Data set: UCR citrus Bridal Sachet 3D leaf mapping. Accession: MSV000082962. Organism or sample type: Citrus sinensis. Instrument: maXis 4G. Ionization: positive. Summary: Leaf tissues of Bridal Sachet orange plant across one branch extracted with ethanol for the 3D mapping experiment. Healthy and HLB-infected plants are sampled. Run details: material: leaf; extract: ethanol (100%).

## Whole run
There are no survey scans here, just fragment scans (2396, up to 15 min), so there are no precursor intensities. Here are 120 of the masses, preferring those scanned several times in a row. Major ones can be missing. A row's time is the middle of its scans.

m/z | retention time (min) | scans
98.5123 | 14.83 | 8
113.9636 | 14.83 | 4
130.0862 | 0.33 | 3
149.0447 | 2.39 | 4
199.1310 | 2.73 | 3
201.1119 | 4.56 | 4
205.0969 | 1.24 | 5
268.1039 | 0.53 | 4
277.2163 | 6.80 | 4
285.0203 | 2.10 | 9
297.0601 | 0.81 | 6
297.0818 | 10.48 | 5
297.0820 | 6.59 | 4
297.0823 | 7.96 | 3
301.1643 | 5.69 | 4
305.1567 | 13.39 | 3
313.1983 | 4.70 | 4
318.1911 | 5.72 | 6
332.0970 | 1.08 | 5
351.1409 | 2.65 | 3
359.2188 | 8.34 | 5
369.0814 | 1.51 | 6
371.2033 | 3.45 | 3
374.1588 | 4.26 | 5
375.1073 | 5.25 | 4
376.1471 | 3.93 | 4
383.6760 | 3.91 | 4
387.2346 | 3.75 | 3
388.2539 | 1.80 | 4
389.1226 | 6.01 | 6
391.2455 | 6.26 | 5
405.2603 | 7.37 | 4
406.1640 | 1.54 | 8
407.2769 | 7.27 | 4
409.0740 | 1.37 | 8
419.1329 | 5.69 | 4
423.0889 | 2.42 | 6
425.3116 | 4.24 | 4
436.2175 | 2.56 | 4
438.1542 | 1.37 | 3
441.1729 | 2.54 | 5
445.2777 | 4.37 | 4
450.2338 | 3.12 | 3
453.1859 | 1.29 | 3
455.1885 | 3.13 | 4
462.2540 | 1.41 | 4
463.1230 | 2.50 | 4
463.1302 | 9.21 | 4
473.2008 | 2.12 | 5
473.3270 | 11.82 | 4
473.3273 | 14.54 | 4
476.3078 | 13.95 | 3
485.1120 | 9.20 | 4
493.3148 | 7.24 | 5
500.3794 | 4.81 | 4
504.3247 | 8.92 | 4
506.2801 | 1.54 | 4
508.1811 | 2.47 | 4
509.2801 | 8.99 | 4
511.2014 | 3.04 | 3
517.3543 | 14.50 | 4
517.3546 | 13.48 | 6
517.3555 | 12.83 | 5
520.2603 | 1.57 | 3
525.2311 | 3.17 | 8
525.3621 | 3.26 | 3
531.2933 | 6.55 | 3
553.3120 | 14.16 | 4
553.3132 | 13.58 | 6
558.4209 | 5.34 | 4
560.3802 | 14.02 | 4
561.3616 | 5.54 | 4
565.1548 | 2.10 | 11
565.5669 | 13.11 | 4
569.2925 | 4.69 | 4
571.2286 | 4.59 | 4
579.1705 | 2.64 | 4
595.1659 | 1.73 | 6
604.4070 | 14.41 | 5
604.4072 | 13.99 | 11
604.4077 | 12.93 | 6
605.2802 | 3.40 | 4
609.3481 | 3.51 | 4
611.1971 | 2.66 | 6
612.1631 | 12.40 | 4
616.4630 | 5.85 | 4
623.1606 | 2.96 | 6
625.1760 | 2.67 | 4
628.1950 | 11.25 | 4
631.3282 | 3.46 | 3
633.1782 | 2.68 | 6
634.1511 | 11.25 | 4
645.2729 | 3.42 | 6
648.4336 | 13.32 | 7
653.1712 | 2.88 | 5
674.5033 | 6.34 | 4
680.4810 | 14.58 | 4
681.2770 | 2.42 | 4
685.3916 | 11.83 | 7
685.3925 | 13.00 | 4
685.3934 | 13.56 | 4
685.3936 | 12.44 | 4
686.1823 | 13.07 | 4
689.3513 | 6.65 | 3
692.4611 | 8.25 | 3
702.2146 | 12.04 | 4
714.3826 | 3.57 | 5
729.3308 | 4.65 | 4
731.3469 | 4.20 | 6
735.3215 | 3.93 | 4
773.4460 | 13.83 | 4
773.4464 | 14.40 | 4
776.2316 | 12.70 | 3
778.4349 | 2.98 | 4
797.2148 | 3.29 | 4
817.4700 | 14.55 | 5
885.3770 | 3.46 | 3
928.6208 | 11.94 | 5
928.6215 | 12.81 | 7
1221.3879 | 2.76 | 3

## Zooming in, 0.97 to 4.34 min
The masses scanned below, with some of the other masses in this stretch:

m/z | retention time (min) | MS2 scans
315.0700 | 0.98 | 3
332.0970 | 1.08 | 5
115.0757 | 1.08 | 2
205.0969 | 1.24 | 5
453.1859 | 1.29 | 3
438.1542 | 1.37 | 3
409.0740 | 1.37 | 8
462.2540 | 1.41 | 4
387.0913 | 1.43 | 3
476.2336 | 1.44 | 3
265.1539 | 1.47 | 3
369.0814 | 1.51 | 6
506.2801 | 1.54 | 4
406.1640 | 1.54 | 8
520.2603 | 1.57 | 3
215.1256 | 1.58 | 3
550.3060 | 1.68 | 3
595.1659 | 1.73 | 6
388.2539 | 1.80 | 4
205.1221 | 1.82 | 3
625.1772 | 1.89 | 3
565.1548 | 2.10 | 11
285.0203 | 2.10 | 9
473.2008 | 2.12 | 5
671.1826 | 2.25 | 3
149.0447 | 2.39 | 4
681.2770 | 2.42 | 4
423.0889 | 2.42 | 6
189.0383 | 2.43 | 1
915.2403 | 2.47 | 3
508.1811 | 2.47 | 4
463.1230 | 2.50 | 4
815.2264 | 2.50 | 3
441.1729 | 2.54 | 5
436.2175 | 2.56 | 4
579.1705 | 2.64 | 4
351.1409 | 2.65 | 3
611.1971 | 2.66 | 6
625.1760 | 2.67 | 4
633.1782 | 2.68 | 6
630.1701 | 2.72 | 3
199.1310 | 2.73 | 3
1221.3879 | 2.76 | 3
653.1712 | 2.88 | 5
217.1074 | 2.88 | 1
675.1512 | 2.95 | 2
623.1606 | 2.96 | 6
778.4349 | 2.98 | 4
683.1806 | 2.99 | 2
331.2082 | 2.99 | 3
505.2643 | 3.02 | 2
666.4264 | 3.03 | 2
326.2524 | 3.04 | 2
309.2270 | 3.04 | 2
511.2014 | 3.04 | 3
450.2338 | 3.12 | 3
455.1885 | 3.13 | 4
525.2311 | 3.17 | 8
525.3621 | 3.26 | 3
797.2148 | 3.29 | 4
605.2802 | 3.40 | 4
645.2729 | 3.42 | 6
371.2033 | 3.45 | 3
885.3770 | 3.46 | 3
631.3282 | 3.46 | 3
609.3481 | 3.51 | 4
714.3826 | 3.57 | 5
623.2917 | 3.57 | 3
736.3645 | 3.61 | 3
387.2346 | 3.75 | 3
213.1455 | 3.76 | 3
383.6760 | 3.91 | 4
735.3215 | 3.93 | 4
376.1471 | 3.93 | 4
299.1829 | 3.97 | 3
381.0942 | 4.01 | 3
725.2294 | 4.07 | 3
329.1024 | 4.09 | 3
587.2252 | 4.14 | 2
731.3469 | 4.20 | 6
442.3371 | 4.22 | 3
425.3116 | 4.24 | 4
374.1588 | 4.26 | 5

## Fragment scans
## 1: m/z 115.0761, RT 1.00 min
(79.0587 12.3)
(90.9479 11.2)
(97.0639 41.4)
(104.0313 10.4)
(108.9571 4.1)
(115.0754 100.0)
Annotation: Tentative composition C6H11O2+. Estimated probability 0.54.
Possible structures for C6H10O2 [M+H]+ (probability): Gamma-Caprolactone, CCC1CCC(=O)O1 (0.30); other (0.70)
Assigned peaks: m/z 115.0754 C6H11O2+ precursor; m/z 97.0639 C6H9O+

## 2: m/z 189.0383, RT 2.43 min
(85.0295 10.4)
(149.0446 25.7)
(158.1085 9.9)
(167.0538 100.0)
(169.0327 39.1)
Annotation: Likely siloxane background ion. This scan alone may not settle the call. Estimated probability 0.92.

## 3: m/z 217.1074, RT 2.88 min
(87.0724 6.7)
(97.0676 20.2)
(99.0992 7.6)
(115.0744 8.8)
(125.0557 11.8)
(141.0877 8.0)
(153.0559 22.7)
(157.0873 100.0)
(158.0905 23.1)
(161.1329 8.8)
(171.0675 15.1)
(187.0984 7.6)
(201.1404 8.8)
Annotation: Mass differences fit C2H4O2 to 157.0873. Tentative formulas, best first: C11H13N4O+ 0.14. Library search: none.

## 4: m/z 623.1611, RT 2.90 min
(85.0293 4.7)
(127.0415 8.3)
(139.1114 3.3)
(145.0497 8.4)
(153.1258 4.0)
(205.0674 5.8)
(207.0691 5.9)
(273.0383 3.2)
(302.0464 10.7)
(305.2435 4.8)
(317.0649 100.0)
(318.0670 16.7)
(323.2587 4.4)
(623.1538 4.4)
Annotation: [M+H]+ of C28H30O16; a weak lead is COc1cc(-c2oc3cc(O)cc(O)c3c(=O)c2OC2OC(COC(=O)CC(C)(O)CC(=O)O)C(O)C(O)C2O)ccc1O or something close to it. Estimated probability 0.54.
Assigned peaks: m/z 623.1538 C28H31O16+ precursor; m/z 317.0649 C16H13O7+; m/z 153.1258 C10H17O+; m/z 145.0497 C6H9O4+; m/z 85.0293 C4H5O2+

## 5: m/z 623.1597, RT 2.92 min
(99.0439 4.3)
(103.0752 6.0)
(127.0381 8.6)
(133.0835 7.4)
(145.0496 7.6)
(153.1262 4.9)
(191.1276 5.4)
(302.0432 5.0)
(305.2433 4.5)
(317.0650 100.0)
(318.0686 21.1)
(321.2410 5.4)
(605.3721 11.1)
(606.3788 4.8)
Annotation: [M+H]+ of C28H30O16; a weak lead is COc1cc(-c2oc3cc(O)cc(O)c3c(=O)c2OC2OC(COC(=O)CC(C)(O)CC(=O)O)C(O)C(O)C2O)ccc1O or something close to it. This scan alone may not settle the call. Estimated probability 0.52.
Assigned peaks: m/z 317.0650 C16H13O7+; m/z 191.1276 C9H19O4+; m/z 153.1262 C10H17O+; m/z 145.0496 C6H9O4+; m/z 127.0381 C6H7O3+; m/z 103.0752 C5H11O2+; m/z 99.0439 C5H7O2+

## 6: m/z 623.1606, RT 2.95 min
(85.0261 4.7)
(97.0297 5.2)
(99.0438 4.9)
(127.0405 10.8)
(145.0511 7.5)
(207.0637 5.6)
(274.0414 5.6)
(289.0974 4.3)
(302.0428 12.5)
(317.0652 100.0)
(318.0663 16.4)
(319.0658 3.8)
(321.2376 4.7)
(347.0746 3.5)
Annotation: [M+H]+ of C28H30O16; a weak lead is COc1cc(-c2oc3cc(O)cc(O)c3c(=O)c2OC2OC(COC(=O)CC(C)(O)CC(=O)O)C(O)C(O)C2O)ccc1O or something close to it. Estimated probability 0.54.
Assigned peaks: m/z 317.0652 C16H13O7+; m/z 289.0974 C23H13+; m/z 207.0637 C11H11O4+; m/z 99.0438 C5H7O2+

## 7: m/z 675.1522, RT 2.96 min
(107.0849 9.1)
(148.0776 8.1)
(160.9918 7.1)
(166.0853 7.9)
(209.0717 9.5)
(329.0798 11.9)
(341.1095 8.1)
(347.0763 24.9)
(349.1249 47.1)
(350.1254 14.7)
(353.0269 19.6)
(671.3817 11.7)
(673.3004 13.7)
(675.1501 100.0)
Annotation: Tentative composition C29H32NaO17+. Estimated probability 0.83.
Assigned peaks: m/z 675.1501 C29H32NaO17+ precursor; m/z 347.0763 C17H15O8+; m/z 341.1095 C12H21O11+; m/z 107.0849 C8H11+

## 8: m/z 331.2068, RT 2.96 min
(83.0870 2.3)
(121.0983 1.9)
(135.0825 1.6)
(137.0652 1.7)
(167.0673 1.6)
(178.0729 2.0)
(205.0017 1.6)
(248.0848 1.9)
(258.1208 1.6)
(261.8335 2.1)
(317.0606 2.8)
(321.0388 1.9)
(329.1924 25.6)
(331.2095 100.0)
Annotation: Tentative composition C15H32NaO6+. Another ion of the same compound would help confirm this.

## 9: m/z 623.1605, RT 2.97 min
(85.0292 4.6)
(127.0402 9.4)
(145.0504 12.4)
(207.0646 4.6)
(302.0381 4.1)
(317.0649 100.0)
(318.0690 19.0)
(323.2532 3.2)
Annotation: [M+H]+ of C28H30O16; a weak lead is COc1cc(-c2oc3cc(O)cc(O)c3c(=O)c2OC2OC(COC(=O)CC(C)(O)CC(=O)O)C(O)C(O)C2O)ccc1O or something close to it. Estimated probability 0.56.
Assigned peaks: m/z 317.0649 C16H13O7+; m/z 207.0646 C11H11O4+; m/z 145.0504 C6H9O4+; m/z 85.0292 C4H5O2+

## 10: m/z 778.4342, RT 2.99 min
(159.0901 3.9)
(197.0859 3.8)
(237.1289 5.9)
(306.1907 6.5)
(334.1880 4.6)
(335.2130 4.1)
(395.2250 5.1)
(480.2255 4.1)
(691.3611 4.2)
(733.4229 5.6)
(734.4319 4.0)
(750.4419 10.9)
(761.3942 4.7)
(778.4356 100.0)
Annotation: Mass differences fit CO to 750.4419. Formula: undetermined. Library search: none.

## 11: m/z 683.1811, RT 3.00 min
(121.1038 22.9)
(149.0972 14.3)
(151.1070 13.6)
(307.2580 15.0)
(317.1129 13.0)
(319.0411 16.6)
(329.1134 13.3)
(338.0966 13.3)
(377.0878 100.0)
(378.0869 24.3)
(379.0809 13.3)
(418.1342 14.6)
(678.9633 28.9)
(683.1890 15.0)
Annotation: Tentative composition C30H35O18+. Estimated probability 0.60.
Assigned peaks: m/z 379.0809 C21H15O7+; m/z 329.1134 C22H17O3+; m/z 319.0411 C15H11O8+; m/z 317.1129 C21H17O3+

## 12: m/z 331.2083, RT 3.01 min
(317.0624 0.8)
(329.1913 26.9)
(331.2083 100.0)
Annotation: Ion formula C15H32NaO6+; adduct and structure open. Another ion of the same compound would help confirm this.

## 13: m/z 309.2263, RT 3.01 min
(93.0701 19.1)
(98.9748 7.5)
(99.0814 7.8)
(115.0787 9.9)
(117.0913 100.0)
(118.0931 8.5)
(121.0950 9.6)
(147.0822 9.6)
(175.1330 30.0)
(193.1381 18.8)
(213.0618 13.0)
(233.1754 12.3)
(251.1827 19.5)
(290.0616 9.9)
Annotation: Likely formula C15H32O6 ([M+H]+, ion C15H33O6+). This scan alone may not settle the call. Estimated probability 0.75.
Possible structures for C15H32O6 [M+H]+ (probability): PPG (5), CC(O)COC(C)COC(C)COC(C)COC(C)CO (0.22); CC(O)COC(C)COCC(C)OCC(C)OCC(C)O (0.03); other (0.75)
Assigned peaks: m/z 251.1827 C12H27O5+; m/z 233.1754 C12H25O4+; m/z 175.1330 C9H19O3+; m/z 117.0913 C6H13O2+; m/z 99.0814 C6H11O+; m/z 93.0701 C7H9+

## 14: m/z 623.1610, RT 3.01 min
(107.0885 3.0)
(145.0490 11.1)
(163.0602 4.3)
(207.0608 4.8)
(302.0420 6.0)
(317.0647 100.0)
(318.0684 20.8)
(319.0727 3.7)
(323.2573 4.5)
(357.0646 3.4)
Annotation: [M+H]+ of C28H30O16; a weak lead is COc1cc(-c2oc3cc(O)cc(O)c3c(=O)c2OC2OC(COC(=O)CC(C)(O)CC(=O)O)C(O)C(O)C2O)ccc1O or something close to it. Estimated probability 0.53.
Assigned peaks: m/z 317.0647 C16H13O7+; m/z 163.0602 C6H11O5+; m/z 145.0490 C6H9O4+

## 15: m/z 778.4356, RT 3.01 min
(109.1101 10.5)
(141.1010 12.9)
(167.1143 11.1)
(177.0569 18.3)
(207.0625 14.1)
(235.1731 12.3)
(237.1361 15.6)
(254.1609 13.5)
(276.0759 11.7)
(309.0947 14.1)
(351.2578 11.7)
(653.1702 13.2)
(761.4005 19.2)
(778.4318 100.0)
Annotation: Tentative composition C32H69NNaO18+. Another ion of the same compound would help confirm this. Estimated probability 0.51.
Assigned peaks: m/z 778.4318 C32H69NNaO18+ precursor; m/z 254.1609 C10H24NO6+

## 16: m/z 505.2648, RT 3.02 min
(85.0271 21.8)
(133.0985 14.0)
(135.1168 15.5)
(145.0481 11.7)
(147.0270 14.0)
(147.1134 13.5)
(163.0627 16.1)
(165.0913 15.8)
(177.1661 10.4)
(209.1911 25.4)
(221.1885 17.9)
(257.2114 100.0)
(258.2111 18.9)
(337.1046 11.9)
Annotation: Tentative composition C24H41O11+. This scan alone may not settle the call. Estimated probability 0.73.
Assigned peaks: m/z 257.2114 C15H29O3+; m/z 221.1885 C15H25O+; m/z 209.1911 C14H25O+; m/z 165.0913 C10H13O2+; m/z 147.0270 C5H7O5+; m/z 145.0481 C6H9O4+; m/z 135.1168 C10H15+; m/z 85.0271 C4H5O2+

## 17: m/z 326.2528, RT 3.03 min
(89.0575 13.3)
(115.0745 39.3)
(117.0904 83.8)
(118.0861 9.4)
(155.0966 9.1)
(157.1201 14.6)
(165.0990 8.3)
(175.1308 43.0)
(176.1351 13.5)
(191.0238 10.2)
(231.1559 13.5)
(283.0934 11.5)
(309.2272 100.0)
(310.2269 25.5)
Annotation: Appears at about the same time as scan 13, and the two masses fit one molecule, C15H32O6, as [M+H]+ there and [M+NH4]+ here. So this ion is probably C15H36NO6+.
Possible structures for C15H32O6 [M+NH4]+ (probability): OCCCOCCCOCCCOCCCOCCCO (0.31); PPG (5), CC(O)COC(C)COC(C)COC(C)COC(C)CO (0.12); CC(O)COCC(C)OC(C)COCC(C)OC(C)CO (0.04); other (0.53)
Assigned peaks: m/z 309.2272 C15H33O6+; m/z 175.1308 C9H19O3+; m/z 117.0904 C6H13O2+; m/z 115.0745 C6H11O2+

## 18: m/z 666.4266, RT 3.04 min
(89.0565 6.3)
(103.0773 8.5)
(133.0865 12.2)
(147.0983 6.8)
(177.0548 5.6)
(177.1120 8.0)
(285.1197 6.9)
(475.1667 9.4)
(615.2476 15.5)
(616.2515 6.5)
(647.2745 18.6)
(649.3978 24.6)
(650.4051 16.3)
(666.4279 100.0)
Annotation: Tentative composition C29H64NO15+.

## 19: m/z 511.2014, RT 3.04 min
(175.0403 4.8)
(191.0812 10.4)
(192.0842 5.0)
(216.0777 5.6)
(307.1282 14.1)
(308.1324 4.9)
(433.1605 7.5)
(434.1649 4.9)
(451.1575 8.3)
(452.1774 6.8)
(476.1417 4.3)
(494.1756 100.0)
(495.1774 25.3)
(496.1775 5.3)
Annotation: Mass differences fit NH3 to 494.1756. Tentative formulas, best first: C26H31N4O5S+ 0.21; C23H29F2N4O7+ 0.15. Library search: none.

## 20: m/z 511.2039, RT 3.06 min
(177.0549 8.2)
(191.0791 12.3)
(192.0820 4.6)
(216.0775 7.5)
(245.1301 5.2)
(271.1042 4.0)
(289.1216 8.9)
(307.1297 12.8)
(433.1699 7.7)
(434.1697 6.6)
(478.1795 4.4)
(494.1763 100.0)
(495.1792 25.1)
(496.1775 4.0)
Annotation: Mass differences fit NH3 to 494.1763. Tentative formulas, best first: C22H31N4O10+ 0.46; C23H29F2N4O7+ 0.15. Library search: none.

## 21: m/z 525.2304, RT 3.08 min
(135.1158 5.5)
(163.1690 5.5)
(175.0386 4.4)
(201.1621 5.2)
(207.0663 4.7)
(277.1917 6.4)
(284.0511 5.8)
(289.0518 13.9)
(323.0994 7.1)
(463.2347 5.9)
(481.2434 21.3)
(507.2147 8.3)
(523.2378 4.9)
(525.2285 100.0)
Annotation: Tentative composition C24H38NaO11+. Estimated probability 0.58.
Assigned peaks: m/z 525.2285 C24H38NaO11+ precursor; m/z 507.2147 C24H36NaO10+; m/z 481.2434 C23H38NaO9+; m/z 207.0663 C11H11O4+; m/z 175.0386 C10H7O3+; m/z 135.1158 C10H15+

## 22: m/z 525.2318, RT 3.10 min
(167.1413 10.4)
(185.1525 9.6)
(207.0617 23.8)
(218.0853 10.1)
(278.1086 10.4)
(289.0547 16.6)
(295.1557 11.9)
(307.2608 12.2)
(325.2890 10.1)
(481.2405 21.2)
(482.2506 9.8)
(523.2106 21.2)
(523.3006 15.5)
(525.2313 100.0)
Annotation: Tentative composition C24H38NaO11+. This scan alone may not settle the call.

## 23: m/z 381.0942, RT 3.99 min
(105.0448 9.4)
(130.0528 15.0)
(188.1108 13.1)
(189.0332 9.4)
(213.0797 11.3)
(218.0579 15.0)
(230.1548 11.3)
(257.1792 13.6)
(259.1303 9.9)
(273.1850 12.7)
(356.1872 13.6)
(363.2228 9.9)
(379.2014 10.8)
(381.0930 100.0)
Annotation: Tentative composition C19H18NaO7+. This scan alone may not settle the call.

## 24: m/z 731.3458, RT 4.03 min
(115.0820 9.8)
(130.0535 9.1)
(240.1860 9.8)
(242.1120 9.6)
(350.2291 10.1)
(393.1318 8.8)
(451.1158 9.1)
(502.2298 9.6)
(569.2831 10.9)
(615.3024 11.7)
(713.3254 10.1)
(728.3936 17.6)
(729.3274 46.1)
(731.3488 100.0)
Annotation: Tentative composition C37H47N8O8+. Another ion of the same compound would help confirm this. Estimated probability 0.52.

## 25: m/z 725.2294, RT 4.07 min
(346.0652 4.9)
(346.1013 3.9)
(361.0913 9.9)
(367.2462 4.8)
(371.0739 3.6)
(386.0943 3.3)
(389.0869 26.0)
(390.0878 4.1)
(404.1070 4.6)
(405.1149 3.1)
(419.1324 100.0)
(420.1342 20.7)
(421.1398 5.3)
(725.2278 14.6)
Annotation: [M+H]+ of C33H40O18; a weak lead is Natsudaidain 3-(4-O-3-hydroxy-3-methylglutaroylglucoside), COc1ccc(-c2oc3c(OC)c(OC)c(OC)c(OC)c3c(=O)c2OC2OC(CO)C(OC(=O)CC(C)(O)CC(=O)O)C(O)C2O)cc1OC or something close to it. Estimated probability 0.52.
Possible structures for C33H40O18 [M+H]+ (probability): Natsudaidain 3-(4-O-3-hydroxy-3-methylglutaroylglucoside), COc1ccc(-c2oc3c(OC)c(OC)c(OC)c(OC)c3c(=O)c2OC2OC(CO)C(OC(=O)CC(C)(O)CC(=O)O)C(O)C2O)cc1OC (0.43); COc1ccc(-c2oc3c(OC)c(OC)c(OC)c(OC)c3c(=O)c2OC2OC(COC(=O)CC(C)(O)CC(=O)O)C(O)C(O)C2O)cc1OC (0.36); other (0.21)
Assigned peaks: m/z 725.2278 C33H41O18+ precursor; m/z 419.1324 C21H23O9+; m/z 389.0869 C19H17O9+; m/z 367.2462 C21H35O5+; m/z 361.0913 C18H17O8+

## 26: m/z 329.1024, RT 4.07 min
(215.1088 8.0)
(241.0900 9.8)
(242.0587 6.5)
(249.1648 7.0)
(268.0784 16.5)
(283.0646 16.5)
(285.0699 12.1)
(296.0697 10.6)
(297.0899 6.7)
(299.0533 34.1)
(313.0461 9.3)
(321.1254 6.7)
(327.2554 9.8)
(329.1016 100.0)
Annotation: Likely formula C18H16O6 ([M+H]+, ion C18H17O6+).

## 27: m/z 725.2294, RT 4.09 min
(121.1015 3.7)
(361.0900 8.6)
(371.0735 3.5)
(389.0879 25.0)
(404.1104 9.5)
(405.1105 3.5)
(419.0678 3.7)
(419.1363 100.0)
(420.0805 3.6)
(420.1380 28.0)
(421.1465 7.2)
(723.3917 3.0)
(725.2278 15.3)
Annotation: [M+H]+ of C33H40O18; a weak lead is Natsudaidain 3-(4-O-3-hydroxy-3-methylglutaroylglucoside), COc1ccc(-c2oc3c(OC)c(OC)c(OC)c(OC)c3c(=O)c2OC2OC(CO)C(OC(=O)CC(C)(O)CC(=O)O)C(O)C2O)cc1OC or something close to it. Estimated probability 0.52.
Possible structures for C33H40O18 [M+H]+ (probability): Natsudaidain 3-(4-O-3-hydroxy-3-methylglutaroylglucoside), COc1ccc(-c2oc3c(OC)c(OC)c(OC)c(OC)c3c(=O)c2OC2OC(CO)C(OC(=O)CC(C)(O)CC(=O)O)C(O)C2O)cc1OC (0.43); COc1ccc(-c2oc3c(OC)c(OC)c(OC)c(OC)c3c(=O)c2OC2OC(COC(=O)CC(C)(O)CC(=O)O)C(O)C(O)C2O)cc1OC (0.36); other (0.21)
Assigned peaks: m/z 725.2278 C33H41O18+ precursor; m/z 421.1465 C21H25O9+; m/z 419.1363 C14H27O14+; m/z 361.0900 C18H17O8+

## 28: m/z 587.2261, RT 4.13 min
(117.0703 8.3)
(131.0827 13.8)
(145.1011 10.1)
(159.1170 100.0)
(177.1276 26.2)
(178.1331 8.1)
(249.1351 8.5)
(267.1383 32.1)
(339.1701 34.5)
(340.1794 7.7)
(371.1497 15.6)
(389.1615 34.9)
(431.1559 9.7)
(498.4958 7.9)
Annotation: By mass alone: 159.1170 C12H15+, 145.1011 C11H13+, 117.0703 C9H9+. Formula: undetermined. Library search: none.

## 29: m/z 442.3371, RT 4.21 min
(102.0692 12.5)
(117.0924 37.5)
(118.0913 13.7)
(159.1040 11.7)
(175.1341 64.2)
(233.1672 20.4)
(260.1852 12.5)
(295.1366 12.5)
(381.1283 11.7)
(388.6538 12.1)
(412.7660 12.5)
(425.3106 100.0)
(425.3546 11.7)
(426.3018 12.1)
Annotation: Ion formula C21H48NO8+; adduct and structure open. This scan alone may not settle the call.

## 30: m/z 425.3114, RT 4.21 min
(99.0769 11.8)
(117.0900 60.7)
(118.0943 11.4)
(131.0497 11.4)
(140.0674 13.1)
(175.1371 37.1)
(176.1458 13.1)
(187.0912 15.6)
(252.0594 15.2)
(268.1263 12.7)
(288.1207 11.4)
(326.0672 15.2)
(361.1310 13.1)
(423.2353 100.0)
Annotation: Tentative composition C21H45O8+. Much of the strong signal is not assigned to this ion.

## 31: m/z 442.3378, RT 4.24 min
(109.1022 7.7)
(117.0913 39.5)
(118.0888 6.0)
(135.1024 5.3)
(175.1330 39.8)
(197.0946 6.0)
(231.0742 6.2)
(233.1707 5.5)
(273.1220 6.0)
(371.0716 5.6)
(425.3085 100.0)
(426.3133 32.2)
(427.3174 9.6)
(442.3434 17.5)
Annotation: [M+NH4]+ of C21H44O8; a weak lead is PPG (7), CC(O)COC(C)COC(C)COC(C)COC(C)COC(C)COC(C)CO or something close to it. Estimated probability 0.55.
Possible structures for C21H44O8 [M+NH4]+ (probability): PPG (7), CC(O)COC(C)COC(C)COC(C)COC(C)COC(C)COC(C)CO (0.22); OCCCOCCCOCCCOCCCOCCCOCCCOCCCO (0.10); CC(O)COCC(C)OCC(C)OCC(C)OCC(C)OCC(C)OCC(C)O (0.05); other (0.63)
Assigned peaks: m/z 425.3085 C21H45O8+; m/z 175.1330 C9H19O3+; m/z 135.1024 C6H15O3+; m/z 117.0913 C6H13O2+; m/z 109.1022 C8H13+

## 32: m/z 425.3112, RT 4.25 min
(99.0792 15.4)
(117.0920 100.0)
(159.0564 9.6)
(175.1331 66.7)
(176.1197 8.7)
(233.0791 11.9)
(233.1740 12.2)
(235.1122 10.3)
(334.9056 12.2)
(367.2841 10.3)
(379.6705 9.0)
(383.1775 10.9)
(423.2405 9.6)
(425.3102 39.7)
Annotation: Comes out with scan 31, and the two masses fit one molecule, C21H44O8, as [M+NH4]+ there and [M+H]+ here. Likely PPG (7), CC(O)COC(C)COC(C)COC(C)COC(C)COC(C)COC(C)CO (C21H44O8, [M+H]+). Estimated probability 0.83.
Possible structures for C21H44O8 [M+H]+ (probability): PPG (7), CC(O)COC(C)COC(C)COC(C)COC(C)COC(C)COC(C)CO (0.83); other (0.17)
Assigned peaks: m/z 425.3102 C21H45O8+ precursor; m/z 233.1740 C12H25O4+; m/z 175.1331 C9H19O3+; m/z 117.0920 C6H13O2+; m/z 99.0792 C6H11O+

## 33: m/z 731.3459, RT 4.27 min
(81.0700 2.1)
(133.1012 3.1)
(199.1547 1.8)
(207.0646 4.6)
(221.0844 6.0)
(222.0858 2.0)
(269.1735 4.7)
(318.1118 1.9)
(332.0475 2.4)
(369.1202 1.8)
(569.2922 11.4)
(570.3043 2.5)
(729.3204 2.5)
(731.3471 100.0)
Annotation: Mass differences fit C6H10O5 to 569.2922. By mass alone: 133.1012 C10H13+, 81.0700 C6H9+. Formula: undetermined. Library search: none.

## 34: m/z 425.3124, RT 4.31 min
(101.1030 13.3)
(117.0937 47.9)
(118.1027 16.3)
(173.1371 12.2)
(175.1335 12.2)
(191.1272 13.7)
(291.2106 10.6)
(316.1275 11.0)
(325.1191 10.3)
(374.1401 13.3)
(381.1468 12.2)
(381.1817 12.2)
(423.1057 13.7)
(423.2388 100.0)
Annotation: Elutes with scan 31, and the two masses fit one molecule, C21H44O8, as [M+NH4]+ there and [M+H]+ here. That would make the ion C21H45O8+.

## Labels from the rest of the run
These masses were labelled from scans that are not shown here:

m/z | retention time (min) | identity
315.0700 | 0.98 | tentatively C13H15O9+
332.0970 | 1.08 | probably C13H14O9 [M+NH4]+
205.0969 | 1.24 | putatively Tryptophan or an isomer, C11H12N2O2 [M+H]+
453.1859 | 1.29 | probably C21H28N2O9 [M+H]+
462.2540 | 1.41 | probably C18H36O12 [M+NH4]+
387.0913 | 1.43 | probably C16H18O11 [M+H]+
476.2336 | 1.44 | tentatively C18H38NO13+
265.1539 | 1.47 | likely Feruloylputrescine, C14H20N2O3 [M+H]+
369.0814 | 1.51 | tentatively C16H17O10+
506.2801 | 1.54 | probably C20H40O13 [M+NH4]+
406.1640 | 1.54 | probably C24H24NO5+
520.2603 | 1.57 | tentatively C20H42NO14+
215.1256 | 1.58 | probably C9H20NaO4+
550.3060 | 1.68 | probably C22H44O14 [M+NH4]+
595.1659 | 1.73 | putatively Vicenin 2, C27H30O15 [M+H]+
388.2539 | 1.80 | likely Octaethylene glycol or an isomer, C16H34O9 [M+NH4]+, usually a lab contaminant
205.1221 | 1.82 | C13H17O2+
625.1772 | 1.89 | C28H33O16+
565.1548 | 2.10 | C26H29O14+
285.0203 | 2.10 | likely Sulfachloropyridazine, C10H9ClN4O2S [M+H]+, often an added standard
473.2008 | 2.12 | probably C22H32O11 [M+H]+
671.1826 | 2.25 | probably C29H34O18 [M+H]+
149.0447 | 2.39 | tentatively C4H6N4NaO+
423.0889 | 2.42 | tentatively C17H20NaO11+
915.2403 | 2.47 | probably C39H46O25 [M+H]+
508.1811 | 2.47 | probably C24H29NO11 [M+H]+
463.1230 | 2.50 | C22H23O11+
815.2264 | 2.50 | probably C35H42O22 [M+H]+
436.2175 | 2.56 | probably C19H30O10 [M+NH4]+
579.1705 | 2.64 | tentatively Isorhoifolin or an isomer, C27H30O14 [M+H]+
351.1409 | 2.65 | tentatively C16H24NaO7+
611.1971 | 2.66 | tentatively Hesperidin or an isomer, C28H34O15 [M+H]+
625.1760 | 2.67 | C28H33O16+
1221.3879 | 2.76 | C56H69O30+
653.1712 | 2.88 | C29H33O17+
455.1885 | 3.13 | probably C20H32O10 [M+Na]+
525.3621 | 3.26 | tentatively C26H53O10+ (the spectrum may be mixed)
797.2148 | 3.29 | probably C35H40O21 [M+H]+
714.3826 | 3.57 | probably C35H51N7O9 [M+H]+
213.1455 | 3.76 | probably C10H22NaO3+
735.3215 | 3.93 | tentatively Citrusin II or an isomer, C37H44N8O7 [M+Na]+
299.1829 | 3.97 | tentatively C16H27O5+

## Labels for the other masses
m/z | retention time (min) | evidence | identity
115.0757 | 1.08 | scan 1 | tentatively C6H11O2+
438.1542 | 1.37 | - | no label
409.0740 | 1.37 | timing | probably [M+Na]+ of the molecule that gives 387.0913 (C16H18O11)
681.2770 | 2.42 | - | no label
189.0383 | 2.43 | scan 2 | probably a siloxane background ion
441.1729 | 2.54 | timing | probably [M+Na]+ of the molecule that gives 436.2175 (C19H30O10)
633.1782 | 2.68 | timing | probably [M+Na]+ of the molecule that gives 611.1971 (tentatively Hesperidin or an isomer)
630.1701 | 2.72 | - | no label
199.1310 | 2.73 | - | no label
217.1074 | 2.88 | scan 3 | no label
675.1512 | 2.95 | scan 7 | tentatively C29H32NaO17+
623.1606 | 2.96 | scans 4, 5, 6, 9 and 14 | tentatively COc1cc(-c2oc3cc(O)cc(O)c3c(=O)c2OC2OC(COC(=O)CC(C)(O)CC(=O)O)C(O)C(O)C2O)ccc1O or an isomer, C28H30O16 [M+H]+
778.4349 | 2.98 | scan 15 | tentatively C32H69NNaO18+
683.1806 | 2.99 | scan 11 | tentatively C30H35O18+
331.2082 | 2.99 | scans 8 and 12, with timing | probably [M+Na]+ of the molecule that gives 309.2270 (C15H32O6)
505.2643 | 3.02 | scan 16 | tentatively C24H41O11+
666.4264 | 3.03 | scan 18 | tentatively C29H64NO15+, in a PEG-type series, so probably a contaminant
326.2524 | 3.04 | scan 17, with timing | probably [M+NH4]+ of the molecule that gives 309.2270 (C15H32O6)
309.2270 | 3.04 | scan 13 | probably C15H32O6 [M+H]+
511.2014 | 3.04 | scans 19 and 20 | no label
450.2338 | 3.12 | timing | probably [M+NH4]+ of the molecule that gives 455.1885 (C20H32O10)
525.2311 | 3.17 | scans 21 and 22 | tentatively C24H38NaO11+
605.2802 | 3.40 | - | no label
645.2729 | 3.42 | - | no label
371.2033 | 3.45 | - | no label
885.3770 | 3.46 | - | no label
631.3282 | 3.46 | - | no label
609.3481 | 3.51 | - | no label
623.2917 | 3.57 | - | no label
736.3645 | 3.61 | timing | probably [M+Na]+ of the molecule that gives 714.3826 (C35H51N7O9)
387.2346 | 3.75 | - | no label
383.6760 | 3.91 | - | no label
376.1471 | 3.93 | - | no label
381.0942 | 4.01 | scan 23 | tentatively C19H18NaO7+
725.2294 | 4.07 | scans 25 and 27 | tentatively Natsudaidain 3-(4-O-3-hydroxy-3-methylglutaroylglucoside) or an isomer, C33H40O18 [M+H]+
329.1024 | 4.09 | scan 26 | probably C18H16O6 [M+H]+
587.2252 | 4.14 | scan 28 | no label
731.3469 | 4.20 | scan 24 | tentatively C37H47N8O8+
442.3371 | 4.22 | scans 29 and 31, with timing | probably [M+NH4]+ of the molecule that gives 425.3116 (likely PPG (7)), usually a lab contaminant
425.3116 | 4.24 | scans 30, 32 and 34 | likely PPG (7), C21H44O8 [M+H]+, usually a lab contaminant
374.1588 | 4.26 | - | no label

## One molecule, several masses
- At 1.43 min, 2 masses probably come from one molecule, C16H18O11: 387.0913 [M+H]+ and 409.0740 [M+Na]+.
- At 2.56 min, 2 masses probably come from one molecule, C19H30O10: 436.2175 [M+NH4]+ and 441.1729 [M+Na]+.
- At 2.66 min, 2 masses probably come from one molecule, tentatively Hesperidin or an isomer (C28H34O15): 611.1971 [M+H]+ and 633.1782 [M+Na]+.
- At 3.04 min, 3 masses probably come from one molecule, C15H32O6: 309.2270 [M+H]+, 331.2082 [M+Na]+ and 326.2524 [M+NH4]+.
- At 3.13 min, 2 masses probably come from one molecule, C20H32O10: 455.1885 [M+Na]+ and 450.2338 [M+NH4]+.
- At 3.57 min, 2 masses probably come from one molecule, C35H51N7O9: 714.3826 [M+H]+ and 736.3645 [M+Na]+.
- At 4.24 min, 2 masses probably come from one molecule, likely PPG (7) (C21H44O8), usually a lab contaminant: 425.3116 [M+H]+ and 442.3371 [M+NH4]+.